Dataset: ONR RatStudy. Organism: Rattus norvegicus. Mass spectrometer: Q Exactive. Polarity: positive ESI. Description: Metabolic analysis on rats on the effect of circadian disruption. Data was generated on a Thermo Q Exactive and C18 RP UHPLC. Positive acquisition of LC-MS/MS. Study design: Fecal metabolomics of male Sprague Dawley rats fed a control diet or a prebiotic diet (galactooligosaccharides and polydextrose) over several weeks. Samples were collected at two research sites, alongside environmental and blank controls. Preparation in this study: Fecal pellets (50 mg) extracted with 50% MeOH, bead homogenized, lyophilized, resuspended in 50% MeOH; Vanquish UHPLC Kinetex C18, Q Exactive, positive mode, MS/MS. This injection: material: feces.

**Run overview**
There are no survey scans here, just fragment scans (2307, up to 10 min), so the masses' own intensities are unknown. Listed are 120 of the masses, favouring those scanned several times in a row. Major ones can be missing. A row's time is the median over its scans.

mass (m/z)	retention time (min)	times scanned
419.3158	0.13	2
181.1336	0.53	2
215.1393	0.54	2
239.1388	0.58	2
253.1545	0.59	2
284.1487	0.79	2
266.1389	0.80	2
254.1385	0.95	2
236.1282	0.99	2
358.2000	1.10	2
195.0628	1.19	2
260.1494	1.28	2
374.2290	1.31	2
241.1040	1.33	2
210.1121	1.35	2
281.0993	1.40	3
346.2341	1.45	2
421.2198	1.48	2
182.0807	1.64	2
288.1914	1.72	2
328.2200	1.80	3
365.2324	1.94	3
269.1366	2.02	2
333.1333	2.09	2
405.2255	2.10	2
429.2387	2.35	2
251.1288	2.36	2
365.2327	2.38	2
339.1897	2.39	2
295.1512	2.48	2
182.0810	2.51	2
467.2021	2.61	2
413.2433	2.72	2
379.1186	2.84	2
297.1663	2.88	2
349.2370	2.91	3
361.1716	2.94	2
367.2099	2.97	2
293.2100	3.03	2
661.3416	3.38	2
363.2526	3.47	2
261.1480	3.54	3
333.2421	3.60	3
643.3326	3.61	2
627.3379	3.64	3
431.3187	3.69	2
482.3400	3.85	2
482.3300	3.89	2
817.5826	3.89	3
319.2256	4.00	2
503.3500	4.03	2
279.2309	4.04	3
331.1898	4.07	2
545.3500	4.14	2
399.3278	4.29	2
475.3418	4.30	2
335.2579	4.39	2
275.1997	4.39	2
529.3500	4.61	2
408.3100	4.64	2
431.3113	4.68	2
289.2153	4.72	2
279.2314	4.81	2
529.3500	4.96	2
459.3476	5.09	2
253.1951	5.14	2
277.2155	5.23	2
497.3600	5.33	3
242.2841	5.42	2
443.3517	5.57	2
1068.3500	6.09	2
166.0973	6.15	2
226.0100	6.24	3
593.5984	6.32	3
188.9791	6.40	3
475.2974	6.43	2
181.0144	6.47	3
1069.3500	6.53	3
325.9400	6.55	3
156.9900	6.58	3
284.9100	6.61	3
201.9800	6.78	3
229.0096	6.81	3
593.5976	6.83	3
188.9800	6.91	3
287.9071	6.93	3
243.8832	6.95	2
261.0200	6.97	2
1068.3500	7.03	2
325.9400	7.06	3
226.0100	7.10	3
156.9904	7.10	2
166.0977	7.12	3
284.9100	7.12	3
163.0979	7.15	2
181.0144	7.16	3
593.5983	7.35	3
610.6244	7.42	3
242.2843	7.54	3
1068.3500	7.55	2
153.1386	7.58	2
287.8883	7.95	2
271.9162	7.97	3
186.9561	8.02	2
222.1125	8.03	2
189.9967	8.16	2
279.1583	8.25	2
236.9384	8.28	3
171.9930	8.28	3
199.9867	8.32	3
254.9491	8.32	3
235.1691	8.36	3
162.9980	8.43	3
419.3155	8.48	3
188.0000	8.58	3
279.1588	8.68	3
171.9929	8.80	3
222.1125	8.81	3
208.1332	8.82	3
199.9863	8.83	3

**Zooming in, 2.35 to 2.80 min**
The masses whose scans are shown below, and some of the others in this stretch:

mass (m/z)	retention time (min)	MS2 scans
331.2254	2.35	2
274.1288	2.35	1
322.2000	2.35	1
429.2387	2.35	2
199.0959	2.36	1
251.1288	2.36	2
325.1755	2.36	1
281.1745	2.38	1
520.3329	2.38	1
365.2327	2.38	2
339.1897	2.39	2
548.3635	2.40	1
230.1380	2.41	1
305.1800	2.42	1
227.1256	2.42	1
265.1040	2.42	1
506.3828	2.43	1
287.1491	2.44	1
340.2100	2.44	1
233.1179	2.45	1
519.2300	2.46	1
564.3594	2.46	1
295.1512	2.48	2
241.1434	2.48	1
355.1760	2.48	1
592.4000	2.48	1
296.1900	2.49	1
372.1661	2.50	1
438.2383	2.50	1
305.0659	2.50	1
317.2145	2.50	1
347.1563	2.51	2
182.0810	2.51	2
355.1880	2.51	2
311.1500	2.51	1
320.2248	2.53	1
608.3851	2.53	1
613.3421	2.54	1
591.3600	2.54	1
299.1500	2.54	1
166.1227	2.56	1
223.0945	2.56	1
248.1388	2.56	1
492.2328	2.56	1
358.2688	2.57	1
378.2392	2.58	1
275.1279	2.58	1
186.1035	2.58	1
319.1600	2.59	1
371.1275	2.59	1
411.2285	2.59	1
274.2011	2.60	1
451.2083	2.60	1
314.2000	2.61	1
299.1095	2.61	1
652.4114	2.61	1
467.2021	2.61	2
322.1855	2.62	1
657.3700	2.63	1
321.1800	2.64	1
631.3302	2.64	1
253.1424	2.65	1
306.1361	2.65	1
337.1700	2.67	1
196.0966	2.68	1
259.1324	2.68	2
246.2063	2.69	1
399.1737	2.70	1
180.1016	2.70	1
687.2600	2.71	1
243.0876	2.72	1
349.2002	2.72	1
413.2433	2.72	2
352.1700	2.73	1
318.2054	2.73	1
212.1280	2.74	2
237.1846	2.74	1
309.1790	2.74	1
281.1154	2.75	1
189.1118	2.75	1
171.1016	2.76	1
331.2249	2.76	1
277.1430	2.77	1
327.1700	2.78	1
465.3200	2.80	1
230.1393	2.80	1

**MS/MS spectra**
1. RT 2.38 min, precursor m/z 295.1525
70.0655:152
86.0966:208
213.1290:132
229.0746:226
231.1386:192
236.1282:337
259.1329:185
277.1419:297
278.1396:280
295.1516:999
Neutral losses: H2O to 277.1419, 2 H2O to 259.1329. Low-mass fragments fit 86.0966 C5H12N+, 70.0655 C4H8N+. Possible markers: 86.0966 (leucine or isoleucine immonium), 70.0655 (proline immonium).

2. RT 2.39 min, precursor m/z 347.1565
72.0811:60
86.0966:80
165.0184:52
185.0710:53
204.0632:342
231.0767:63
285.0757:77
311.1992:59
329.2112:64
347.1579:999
Low-mass fragments fit 86.0966 C5H12N+, 72.0811 C4H10N+. Possible markers: 86.0966 (leucine or isoleucine immonium).

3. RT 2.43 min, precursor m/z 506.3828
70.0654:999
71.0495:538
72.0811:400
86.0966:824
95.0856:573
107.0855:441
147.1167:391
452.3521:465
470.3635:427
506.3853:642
Assigned product ions: 86.0966 C5H12N+, 70.0654 C4H8N+. Likely formula C30H51NO5 ([M+H]+, ion C30H52NO5+). (p = 0.80)

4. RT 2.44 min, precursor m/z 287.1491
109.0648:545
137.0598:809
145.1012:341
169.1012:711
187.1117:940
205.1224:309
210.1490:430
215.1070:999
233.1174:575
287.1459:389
Peaks explained: 215.1070 C14H15O2+, 187.1117 C13H15O+. Likely formula C14H22O6 ([M+H]+, ion C14H23O6+). (p = 0.92)

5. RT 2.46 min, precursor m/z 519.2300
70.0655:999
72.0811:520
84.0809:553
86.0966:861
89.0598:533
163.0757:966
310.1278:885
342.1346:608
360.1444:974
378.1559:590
Low-mass fragments fit 89.0598 C4H9O2+, 86.0966 C5H12N+, 84.0809 C5H10N+, 72.0811 C4H10N+, 70.0655 C4H8N+. Possible markers: 89.0598 (polyethylene glycol unit), 86.0966 (leucine or isoleucine immonium), 84.0809 (lysine or pipecolate immonium).

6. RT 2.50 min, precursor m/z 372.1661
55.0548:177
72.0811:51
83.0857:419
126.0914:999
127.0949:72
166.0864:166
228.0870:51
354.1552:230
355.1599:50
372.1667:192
Neutral losses: H2O to 354.1552. Tentative formulas, best first: C17H26NO8+ 0.72. Assuming C17H26NO8+: fragment formulas: 354.1552 C17H24NO7+, 126.0914 C7H12NO+, 83.0857 C6H11+, 55.0548 C4H7+.

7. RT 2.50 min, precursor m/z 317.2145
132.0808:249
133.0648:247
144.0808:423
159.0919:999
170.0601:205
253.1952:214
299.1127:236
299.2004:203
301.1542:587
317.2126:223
No confident match or formula.

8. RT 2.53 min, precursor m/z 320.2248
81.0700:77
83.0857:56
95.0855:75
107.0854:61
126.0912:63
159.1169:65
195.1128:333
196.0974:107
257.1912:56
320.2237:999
Low-mass fragments fit 107.0854 C8H11+, 95.0855 C7H11+, 83.0857 C6H11+, 81.0700 C6H9+.

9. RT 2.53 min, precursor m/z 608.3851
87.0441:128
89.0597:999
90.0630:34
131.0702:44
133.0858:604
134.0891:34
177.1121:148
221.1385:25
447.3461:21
Peaks explained: 177.1121 C8H17O4+, 133.0858 C6H13O3+, 89.0597 C4H9O2+. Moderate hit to HO-PEG13-OH, O(CCOCCO)CCOCCOCCOCCOCCOCCOCCOCCOCCOCCOCCO; C26H54O14 as [M+NH4]+. The formula is firmer than the structure.

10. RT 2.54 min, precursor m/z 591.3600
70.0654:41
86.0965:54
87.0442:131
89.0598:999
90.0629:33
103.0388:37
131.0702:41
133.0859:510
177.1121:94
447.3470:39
Elutes with scan 9, and together they fit one molecule, C26H54O14, as [M+NH4]+ there and [M+H]+ here. Fragments: 133.0859 C6H13O3+, 89.0598 C4H9O2+. [M+H]+ of C26H54O14. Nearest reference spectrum HO-PEG13-OH, OCCOCCOCCOCCOCCOCCOCCOCCOCCOCCOCCOCCOCCO; the fit is partial, so an isomer is as likely.

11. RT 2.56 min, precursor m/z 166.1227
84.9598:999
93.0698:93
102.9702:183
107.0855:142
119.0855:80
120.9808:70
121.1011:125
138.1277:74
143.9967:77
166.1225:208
Fragments: 138.1277 C9H16N+, 119.0855 C9H11+, 107.0855 C8H11+, 93.0698 C7H9+. Ion formula C10H16NO+; adduct and structure open. Much of the strong signal is not assigned to this ion.

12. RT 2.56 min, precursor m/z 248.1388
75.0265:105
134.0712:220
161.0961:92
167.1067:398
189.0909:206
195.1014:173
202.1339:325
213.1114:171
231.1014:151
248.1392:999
Assigned product ions: 202.1339 C12H16N3+, 189.0909 C12H13O2+, 167.1067 C10H15O2+, 161.0961 C11H13O+, 134.0712 C7H8N3+. Likely formula C13H17N3O2 ([M+H]+, ion C13H18N3O2+). (p = 0.95).
Structure candidates for C13H17N3O2 [M+H]+, most likely first: 15% 2-(1H-benzimidazol-2-ylamino)-3-methylpentanoic acid, CCC(C)C(Nc1nc2ccccc2[nH]1)C(=O)O | 9% 2-(1H-benzimidazol-2-ylamino)-4-methylpentanoic acid, CC(C)CC(Nc1nc2ccccc2[nH]1)C(=O)O | 76% none of these

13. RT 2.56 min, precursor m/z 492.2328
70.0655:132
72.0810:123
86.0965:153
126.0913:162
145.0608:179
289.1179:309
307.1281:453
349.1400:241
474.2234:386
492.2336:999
Neutral losses: H2O to 474.2234. Low-mass fragments fit 86.0965 C5H12N+, 72.0810 C4H10N+, 70.0655 C4H8N+. Possible markers: 86.0965 (leucine or isoleucine immonium), 70.0655 (proline immonium). Tentative formulas, best first: C24H34N3O8+ 0.25; C22H35N3NaO8+ 0.15.

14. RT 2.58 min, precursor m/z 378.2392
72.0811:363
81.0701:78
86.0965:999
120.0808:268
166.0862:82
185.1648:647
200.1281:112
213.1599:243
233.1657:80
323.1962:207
Fragment formulas: 185.1648 C10H21N2O+, 86.0965 C5H12N+, 72.0811 C4H10N+. Likely formula C20H31N3O4 ([M+H]+, ion C20H32N3O4+). (p = 0.94).
Structure candidates for C20H31N3O4 [M+H]+, most likely first: 44% Ile-Val-Phe, CCC(C)C(N)C(=O)NC(C(=O)NC(Cc1ccccc1)C(=O)O)C(C)C | 4% Leu-Val-Phe, CC(C)CC(N)C(=O)NC(C(=O)NC(Cc1ccccc1)C(=O)O)C(C)C | 3% Val-Ile-Phe, CCC(C)C(NC(=O)C(N)C(C)C)C(=O)NC(Cc1ccccc1)C(=O)O | 49% none of these

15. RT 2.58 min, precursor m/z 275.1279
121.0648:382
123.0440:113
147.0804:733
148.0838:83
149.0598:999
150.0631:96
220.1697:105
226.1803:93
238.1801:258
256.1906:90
Assigned ions: 149.0598 C9H9O2+, 147.0804 C10H11O+. Ion formula C16H19O4+; adduct and structure open. (p = 0.99)

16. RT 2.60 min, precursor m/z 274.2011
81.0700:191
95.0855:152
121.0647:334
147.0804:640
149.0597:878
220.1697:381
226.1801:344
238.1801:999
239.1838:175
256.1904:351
Assigned product ions: 256.1904 C14H26NO3+, 238.1801 C14H24NO2+, 226.1801 C13H24NO2+, 220.1697 C14H22NO+, 149.0597 C9H9O2+, 147.0804 C10H11O+. Likely formula C14H27NO4 ([M+H]+, ion C14H28NO4+). (p = 0.78)

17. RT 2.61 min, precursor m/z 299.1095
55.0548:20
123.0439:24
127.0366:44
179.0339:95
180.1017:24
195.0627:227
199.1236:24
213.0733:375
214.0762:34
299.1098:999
Fragments: 213.0733 C8H14NaO5+, 195.0627 C8H12NaO4+, 179.0339 C9H7O4+. Likely formula C12H20O7 ([M+Na]+, ion C12H20NaO7+). (p = 0.92).
Structure candidates for C12H20O7 [M+Na]+, most likely first: 49% 3R-[3R-(3R-Hydroxybutyryloxy)-butyryloxy)buteric acid, CC(O)CC(=O)OC(C)CC(=O)OC(C)CC(=O)O | 51% none of these

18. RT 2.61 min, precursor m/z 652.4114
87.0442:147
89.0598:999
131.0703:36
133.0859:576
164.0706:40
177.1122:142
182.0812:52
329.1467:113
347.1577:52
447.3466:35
Peaks explained: 133.0859 C6H13O3+, 89.0598 C4H9O2+. Formula C28H58O15, ion [M+NH4]+. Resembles HO-PEG14-OH (O(CCOCCOCCOCCOCCO)CCOCCOCCOCCOCCOCCOCCOCCOCCO) but not peak for peak; possibly an isomer.

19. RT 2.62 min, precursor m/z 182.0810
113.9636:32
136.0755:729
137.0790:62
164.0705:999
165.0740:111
Assigned ions: 164.0705 C9H10NO2+, 136.0755 C8H10NO+. Ion formula C9H12NO3+; adduct and structure open. (p = 1.00)

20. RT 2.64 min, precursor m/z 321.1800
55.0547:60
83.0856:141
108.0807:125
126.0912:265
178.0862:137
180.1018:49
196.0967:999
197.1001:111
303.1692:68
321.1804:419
Peaks explained: 196.0967 C10H14NO3+, 178.0862 C10H12NO2+, 126.0912 C7H12NO+, 83.0856 C6H11+. Best ion formula, uncertain: C17H25N2O4+. (p = 0.81)

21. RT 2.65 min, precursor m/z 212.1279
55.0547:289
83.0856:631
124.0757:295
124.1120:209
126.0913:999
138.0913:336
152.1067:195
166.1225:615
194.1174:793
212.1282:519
Peaks explained: 194.1174 C11H16NO2+, 126.0913 C7H12NO+, 83.0856 C6H11+. Ion formula C11H18NO3+; adduct and structure open. (p = 1.00)

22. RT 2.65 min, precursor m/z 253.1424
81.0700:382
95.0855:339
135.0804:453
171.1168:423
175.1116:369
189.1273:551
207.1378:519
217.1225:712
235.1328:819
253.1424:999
Assigned ions: 235.1328 C14H19O3+, 217.1225 C14H17O2+, 207.1378 C13H19O2+, 189.1273 C13H17O+, 171.1168 C13H15+, 135.0804 C9H11O+. Ion formula C14H21O4+; adduct and structure open. (p = 1.00)

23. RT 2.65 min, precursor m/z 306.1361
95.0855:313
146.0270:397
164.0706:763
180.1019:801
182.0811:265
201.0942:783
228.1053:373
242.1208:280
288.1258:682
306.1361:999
Peaks explained: 201.0942 C10H17O2S+, 180.1019 C10H14NO2+. Likely formula C13H23NO5S ([M+H]+, ion C13H24NO5S+). (p = 0.92)

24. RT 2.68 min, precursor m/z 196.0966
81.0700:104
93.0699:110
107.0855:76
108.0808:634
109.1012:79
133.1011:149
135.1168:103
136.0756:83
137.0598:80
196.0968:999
Fragment formulas: 108.0808 C7H10N+, 93.0699 C7H9+, 81.0700 C6H9+. Ion formula C10H14NO3+; adduct and structure open. (p = 0.99)

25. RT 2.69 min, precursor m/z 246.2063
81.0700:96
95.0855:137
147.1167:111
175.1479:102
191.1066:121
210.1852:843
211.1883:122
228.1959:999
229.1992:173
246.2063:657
Fragment formulas: 228.1959 C13H26NO2+, 210.1852 C13H24NO+, 147.1167 C11H15+, 95.0855 C7H11+. Likely formula C13H27NO3 ([M+H]+, ion C13H28NO3+). (p = 0.89)

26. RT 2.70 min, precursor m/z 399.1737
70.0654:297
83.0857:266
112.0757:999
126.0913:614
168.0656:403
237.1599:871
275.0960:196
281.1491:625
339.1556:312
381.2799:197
Low-mass fragments fit 83.0857 C6H11+, 70.0654 C4H8N+. Possible markers: 70.0654 (proline immonium).

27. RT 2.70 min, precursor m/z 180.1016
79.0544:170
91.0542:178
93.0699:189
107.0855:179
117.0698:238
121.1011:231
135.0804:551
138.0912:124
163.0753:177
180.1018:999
Fragments: 163.0753 C10H11O2+, 135.0804 C9H11O+, 117.0698 C9H9+, 107.0855 C8H11+, 93.0699 C7H9+, 91.0542 C7H7+. Ion formula C10H14NO2+; adduct and structure open. (p = 0.99)

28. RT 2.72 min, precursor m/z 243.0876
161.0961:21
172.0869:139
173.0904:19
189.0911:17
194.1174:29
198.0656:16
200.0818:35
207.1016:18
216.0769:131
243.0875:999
C12H10N4O2, [M+H]+: lumichrome or an isomer (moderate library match). Cc1cc2nc3[nH]c(=O)[nH]c(=O)c3nc2cc1C

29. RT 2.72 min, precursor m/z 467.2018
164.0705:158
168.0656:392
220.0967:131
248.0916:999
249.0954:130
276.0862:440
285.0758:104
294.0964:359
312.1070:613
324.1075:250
Tentative formulas, best first: C22H31N2O9+ 0.15.

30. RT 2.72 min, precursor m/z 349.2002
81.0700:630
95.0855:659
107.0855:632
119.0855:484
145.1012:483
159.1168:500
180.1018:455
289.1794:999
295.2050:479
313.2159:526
Assigned ions: 289.1794 C18H25O3+, 159.1168 C12H15+, 119.0855 C9H11+, 107.0855 C8H11+, 95.0855 C7H11+, 81.0700 C6H9+. Ion formula C20H29O5+; adduct and structure open. (p = 0.97)

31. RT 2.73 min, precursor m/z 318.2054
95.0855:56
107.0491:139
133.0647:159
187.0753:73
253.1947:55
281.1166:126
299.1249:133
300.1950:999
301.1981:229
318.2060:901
Assigned ions: 300.1950 C19H26NO2+, 187.0753 C12H11O2+, 133.0647 C9H9O+, 107.0491 C7H7O+. Best ion formula, uncertain: C19H28NO3+. (p = 0.72)

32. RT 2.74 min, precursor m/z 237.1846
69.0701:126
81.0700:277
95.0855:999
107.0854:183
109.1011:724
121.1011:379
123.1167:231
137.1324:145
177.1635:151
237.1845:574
Assigned product ions: 109.1011 C8H13+, 95.0855 C7H11+. Ion formula C15H25O2+; adduct and structure open. (p = 1.00)

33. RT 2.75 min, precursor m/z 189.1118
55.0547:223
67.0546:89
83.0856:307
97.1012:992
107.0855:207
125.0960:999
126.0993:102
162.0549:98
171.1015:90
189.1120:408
Assigned ions: 125.0960 C8H13O+, 97.1012 C7H13+. [M+H]+, C9H16O4, O=C(O)CCCCCCCC(=O)O, Azelaic acid [level 2] Shorthand FA 9:1;O2. Isomers are not excluded.

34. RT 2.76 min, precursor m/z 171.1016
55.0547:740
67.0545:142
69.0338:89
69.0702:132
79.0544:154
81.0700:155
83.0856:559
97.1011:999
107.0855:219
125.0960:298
Appears at about the same time as scan 33, and together they fit one molecule, C9H16O4, as [M+H]+ there and [M+H-H2O]+ here. That would make the ion C9H15O3+.

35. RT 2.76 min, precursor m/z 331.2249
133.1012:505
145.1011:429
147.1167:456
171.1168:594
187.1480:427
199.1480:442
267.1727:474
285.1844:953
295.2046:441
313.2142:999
Assigned ions: 313.2142 C21H29O2+, 285.1844 C19H25O2+, 267.1727 C19H23O+, 171.1168 C13H15+, 147.1167 C11H15+, 133.1012 C10H13+. Ion formula C21H31O3+; adduct and structure open. (p = 1.00)

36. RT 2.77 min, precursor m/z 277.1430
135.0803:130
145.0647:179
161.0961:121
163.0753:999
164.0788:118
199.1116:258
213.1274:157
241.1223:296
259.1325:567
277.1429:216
Fragment formulas: 259.1325 C16H19O3+, 241.1223 C16H17O2+, 213.1274 C15H17O+, 199.1116 C14H15O+, 163.0753 C10H11O2+, 145.0647 C10H9O+. Ion formula C16H21O4+; adduct and structure open. (p = 1.00)

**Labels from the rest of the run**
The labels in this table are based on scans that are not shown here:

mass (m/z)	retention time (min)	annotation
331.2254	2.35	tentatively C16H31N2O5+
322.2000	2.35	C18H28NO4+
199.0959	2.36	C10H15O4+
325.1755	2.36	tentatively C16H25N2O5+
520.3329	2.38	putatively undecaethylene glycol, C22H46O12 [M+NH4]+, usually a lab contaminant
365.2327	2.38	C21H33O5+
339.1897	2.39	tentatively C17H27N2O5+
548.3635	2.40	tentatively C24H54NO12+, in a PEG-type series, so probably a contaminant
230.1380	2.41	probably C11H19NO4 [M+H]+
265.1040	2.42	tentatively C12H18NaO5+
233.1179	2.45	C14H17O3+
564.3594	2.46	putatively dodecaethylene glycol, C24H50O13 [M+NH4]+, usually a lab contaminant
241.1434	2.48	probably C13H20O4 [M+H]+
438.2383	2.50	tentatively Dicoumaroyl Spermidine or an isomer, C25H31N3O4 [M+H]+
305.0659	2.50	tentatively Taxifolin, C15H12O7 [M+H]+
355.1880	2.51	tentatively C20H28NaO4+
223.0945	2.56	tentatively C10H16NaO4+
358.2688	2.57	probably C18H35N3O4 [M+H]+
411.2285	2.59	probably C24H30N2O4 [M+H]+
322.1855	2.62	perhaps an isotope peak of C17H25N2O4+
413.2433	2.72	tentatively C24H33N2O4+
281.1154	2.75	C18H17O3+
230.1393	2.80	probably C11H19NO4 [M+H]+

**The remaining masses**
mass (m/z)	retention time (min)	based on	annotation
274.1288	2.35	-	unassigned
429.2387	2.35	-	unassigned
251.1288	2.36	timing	probably [M+H-2H2O]+ of the molecule that gives 287.1491 (C14H22O6)
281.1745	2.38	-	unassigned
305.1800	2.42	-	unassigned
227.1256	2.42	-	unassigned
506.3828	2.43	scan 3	probably C30H51NO5 [M+H]+
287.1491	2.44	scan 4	probably C14H22O6 [M+H]+
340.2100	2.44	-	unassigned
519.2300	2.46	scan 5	unassigned
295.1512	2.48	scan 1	unassigned
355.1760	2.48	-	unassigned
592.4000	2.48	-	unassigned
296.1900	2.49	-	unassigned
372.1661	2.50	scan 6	unassigned
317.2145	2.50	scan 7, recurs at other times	unassigned (perhaps background, or a peak's tail)
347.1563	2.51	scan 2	unassigned
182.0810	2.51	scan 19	C9H12NO3+
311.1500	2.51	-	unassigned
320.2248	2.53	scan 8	unassigned
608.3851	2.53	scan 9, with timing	probably [M+NH4]+ of the molecule that gives 591.3600 (tentatively HO-PEG13-OH or an isomer), usually a lab contaminant
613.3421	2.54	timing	probably [M+Na]+ of the molecule that gives 591.3600 (tentatively HO-PEG13-OH or an isomer), usually a lab contaminant
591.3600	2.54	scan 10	tentatively HO-PEG13-OH or an isomer, C26H54O14 [M+H]+, usually a lab contaminant
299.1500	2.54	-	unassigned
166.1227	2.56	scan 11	probably C10H16NO+ (the spectrum may be mixed)
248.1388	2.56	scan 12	probably C13H17N3O2 [M+H]+
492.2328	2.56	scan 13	unassigned
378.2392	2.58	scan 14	probably C20H31N3O4 [M+H]+
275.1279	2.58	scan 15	C16H19O4+
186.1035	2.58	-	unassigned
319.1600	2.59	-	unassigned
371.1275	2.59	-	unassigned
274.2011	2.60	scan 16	probably C14H27NO4 [M+H]+
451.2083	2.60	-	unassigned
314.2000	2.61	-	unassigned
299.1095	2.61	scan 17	probably C12H20O7 [M+Na]+
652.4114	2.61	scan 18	tentatively HO-PEG14-OH or an isomer, C28H58O15 [M+NH4]+, usually a lab contaminant
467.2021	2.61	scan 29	unassigned
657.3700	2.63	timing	probably [M+Na]+ of the molecule that gives 652.4114 (tentatively HO-PEG14-OH or an isomer), usually a lab contaminant
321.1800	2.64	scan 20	tentatively C17H25N2O4+
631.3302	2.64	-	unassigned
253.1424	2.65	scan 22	C14H21O4+
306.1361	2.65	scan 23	probably C13H23NO5S [M+H]+
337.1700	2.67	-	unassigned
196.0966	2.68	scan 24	C10H14NO3+
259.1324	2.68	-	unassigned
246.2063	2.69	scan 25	probably C13H27NO3 [M+H]+
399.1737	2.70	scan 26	unassigned
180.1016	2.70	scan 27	C10H14NO2+
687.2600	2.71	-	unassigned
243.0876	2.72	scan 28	tentatively lumichrome or an isomer, C12H10N4O2 [M+H]+
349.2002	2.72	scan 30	C20H29O5+
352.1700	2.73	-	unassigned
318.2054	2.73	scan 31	tentatively C19H28NO3+
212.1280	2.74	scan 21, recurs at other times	C11H18NO3+ (perhaps background, or a peak's tail)
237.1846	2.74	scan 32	C15H25O2+
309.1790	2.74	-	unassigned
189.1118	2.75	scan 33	putatively Azelaic acid, C9H16O4 [M+H]+
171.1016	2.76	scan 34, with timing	probably [M+H-H2O]+ of the molecule that gives 189.1118 (putatively Azelaic acid)
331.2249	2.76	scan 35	C21H31O3+
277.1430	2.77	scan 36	C16H21O4+
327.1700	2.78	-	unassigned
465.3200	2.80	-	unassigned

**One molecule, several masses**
- At 2.44 min, 2 masses probably come from one molecule, C14H22O6: 287.1491 [M+H]+ and 251.1288 [M+H-2H2O]+.
- At 2.54 min, 3 masses probably come from one molecule, tentatively HO-PEG13-OH or an isomer (C26H54O14), usually a lab contaminant: 591.3600 [M+H]+, 613.3421 [M+Na]+ and 608.3851 [M+NH4]+.
- At 2.61 min, 2 masses probably come from one molecule, tentatively HO-PEG14-OH or an isomer (C28H58O15), usually a lab contaminant: 652.4114 [M+NH4]+ and 657.3700 [M+Na]+.
- At 2.75 min, 2 masses probably come from one molecule, putatively Azelaic acid (C9H16O4): 189.1118 [M+H]+ and 171.1016 [M+H-H2O]+.